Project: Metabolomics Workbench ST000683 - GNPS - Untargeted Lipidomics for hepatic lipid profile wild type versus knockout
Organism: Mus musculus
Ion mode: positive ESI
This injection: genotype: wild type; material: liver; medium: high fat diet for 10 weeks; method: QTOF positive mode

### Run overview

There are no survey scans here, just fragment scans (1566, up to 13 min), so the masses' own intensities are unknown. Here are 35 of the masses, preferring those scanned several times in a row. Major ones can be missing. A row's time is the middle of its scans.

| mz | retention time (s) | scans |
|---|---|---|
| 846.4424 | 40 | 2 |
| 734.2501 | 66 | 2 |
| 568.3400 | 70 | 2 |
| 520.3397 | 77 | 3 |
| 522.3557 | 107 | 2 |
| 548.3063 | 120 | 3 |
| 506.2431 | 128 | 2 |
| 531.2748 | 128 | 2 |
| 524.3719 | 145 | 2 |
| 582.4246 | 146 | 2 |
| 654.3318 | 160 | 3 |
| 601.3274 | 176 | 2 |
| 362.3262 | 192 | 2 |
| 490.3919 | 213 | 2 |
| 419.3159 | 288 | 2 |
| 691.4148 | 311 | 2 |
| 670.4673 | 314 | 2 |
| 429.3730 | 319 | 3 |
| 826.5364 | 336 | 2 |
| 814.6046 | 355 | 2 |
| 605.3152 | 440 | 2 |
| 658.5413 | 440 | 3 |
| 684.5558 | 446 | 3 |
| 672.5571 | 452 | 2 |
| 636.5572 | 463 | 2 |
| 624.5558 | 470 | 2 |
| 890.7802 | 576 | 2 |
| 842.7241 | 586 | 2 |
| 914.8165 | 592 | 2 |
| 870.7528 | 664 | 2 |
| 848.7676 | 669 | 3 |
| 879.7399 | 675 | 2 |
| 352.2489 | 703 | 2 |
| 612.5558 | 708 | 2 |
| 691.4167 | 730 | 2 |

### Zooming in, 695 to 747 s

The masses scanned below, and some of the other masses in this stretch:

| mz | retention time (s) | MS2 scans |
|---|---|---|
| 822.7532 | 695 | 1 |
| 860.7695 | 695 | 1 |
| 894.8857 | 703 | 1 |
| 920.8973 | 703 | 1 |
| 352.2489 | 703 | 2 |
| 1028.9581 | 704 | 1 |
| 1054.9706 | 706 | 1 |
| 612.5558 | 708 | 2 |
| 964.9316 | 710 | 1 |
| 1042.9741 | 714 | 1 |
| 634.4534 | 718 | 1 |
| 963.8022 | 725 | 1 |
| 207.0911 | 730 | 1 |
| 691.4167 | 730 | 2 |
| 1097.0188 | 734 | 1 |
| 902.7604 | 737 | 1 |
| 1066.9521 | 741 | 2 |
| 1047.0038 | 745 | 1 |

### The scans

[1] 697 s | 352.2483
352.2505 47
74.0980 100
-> Tentative composition C20H34NO4+. A better scan would help confirm this.

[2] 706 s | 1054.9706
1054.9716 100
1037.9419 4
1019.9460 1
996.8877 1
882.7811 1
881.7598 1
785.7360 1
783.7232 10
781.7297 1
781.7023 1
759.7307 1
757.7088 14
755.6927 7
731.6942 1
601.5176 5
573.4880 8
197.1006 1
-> Tentative composition C68H128NO6+.
Assigned peaks:
- m/z 1054.9716 C68H128NO6+ precursor
- m/z 1037.9419 C68H125O6+ (NH3 lost)
- m/z 996.8877 C64H118NO6+ (C4H10 lost)
- m/z 785.7360 C52H97O4+
- m/z 783.7232 C52H95O4+
- m/z 781.7297 C49H97O6+
- m/z 781.7023 C52H93O4+
- m/z 757.7088 C50H93O4+
- m/z 755.6927 C50H91O4+
- m/z 731.6942 C48H91O4+
- m/z 601.5176 C39H69O4+
- m/z 197.1006 C7H17O6+

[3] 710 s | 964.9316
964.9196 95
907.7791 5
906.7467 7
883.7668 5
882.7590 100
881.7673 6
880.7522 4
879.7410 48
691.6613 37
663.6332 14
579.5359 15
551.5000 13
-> Lipid: TG 58:0 (C61H118O6, [M+NH4]+). Sum composition; the individual chains are not resolved.
Assigned peaks:
- m/z 964.9196 C61H122NO6+ precursor
- m/z 691.6613 C45H87O4+
- m/z 579.5359 C37H71O4+
- m/z 551.5000 C35H67O4+

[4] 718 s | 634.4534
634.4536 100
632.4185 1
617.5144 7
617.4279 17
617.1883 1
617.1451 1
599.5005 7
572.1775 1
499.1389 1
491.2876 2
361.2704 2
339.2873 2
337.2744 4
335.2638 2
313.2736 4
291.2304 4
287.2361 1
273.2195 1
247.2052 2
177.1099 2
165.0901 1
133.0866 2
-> Tentatively Nonoxynol-9, CCCCCCCCCc1ccc(OCCOCCOCCOCCOCCOCCOCCOCCOCCO)cc1 (C33H60O10, [M+NH4]+). Confidence 0.58.
Assigned peaks:
- m/z 634.4536 C33H64NO10+ precursor
- m/z 617.4279 C33H61O10+ (NH3 lost)
- m/z 491.2876 C24H43O10+
- m/z 339.2873 C21H39O3+
- m/z 337.2744 C21H37O3+
- m/z 313.2736 C19H37O3+
- m/z 291.2304 C19H31O2+
- m/z 287.2361 C20H31O+
- m/z 273.2195 C19H29O+
- m/z 247.2052 C17H27O+
- m/z 165.0901 C10H13O2+
- m/z 133.0866 C6H13O3+
Possible structures for C33H60O10 [M+NH4]+ (probability):
- Nonoxynol-9, CCCCCCCCCc1ccc(OCCOCCOCCOCCOCCOCCOCCOCCOCCO)cc1 58%
- something else 42%

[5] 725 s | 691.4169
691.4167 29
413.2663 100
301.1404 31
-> Tentative composition C40H60NaO8+. A better scan would help confirm this. Confidence 0.76.
Assigned peaks:
- m/z 691.4167 C40H60NaO8+ precursor
- m/z 301.1404 C16H22NaO4+

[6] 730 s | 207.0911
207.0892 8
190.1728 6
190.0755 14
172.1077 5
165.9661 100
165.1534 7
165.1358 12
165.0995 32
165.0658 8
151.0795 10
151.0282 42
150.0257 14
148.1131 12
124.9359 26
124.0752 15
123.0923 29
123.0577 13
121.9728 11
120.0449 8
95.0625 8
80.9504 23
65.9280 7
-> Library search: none. No confident formula. Mass differences fit C4H8 to 151.0282.

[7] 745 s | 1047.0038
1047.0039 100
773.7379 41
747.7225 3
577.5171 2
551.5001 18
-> Ion C67H132NO6+, likely [M+NH4]+ of C67H128O6; structure open. Confidence 0.88.
Assigned peaks:
- m/z 1047.0039 C67H132NO6+ precursor
- m/z 773.7379 C51H97O4+
- m/z 747.7225 C49H95O4+
- m/z 577.5171 C37H69O4+

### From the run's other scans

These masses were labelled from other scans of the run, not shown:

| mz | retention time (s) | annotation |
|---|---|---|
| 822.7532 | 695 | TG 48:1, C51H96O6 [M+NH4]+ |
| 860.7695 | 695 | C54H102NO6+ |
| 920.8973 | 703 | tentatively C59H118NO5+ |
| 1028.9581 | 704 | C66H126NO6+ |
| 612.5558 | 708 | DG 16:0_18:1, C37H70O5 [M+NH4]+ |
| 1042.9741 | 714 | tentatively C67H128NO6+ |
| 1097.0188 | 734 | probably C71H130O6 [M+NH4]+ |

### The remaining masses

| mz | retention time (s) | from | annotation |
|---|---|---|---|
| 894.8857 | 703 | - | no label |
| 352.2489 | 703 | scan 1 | tentatively C20H34NO4+ |
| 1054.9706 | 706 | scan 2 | tentatively C68H128NO6+ |
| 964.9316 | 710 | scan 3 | TG 58:0, C61H118O6 [M+NH4]+ |
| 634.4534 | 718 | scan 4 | tentatively Nonoxynol-9, C33H60O10 [M+NH4]+, usually a lab contaminant |
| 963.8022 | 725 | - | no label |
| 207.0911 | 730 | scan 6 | no label |
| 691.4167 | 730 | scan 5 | tentatively C40H60NaO8+ |
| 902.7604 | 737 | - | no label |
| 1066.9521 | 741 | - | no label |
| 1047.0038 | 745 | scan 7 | probably C67H128O6 [M+NH4]+ |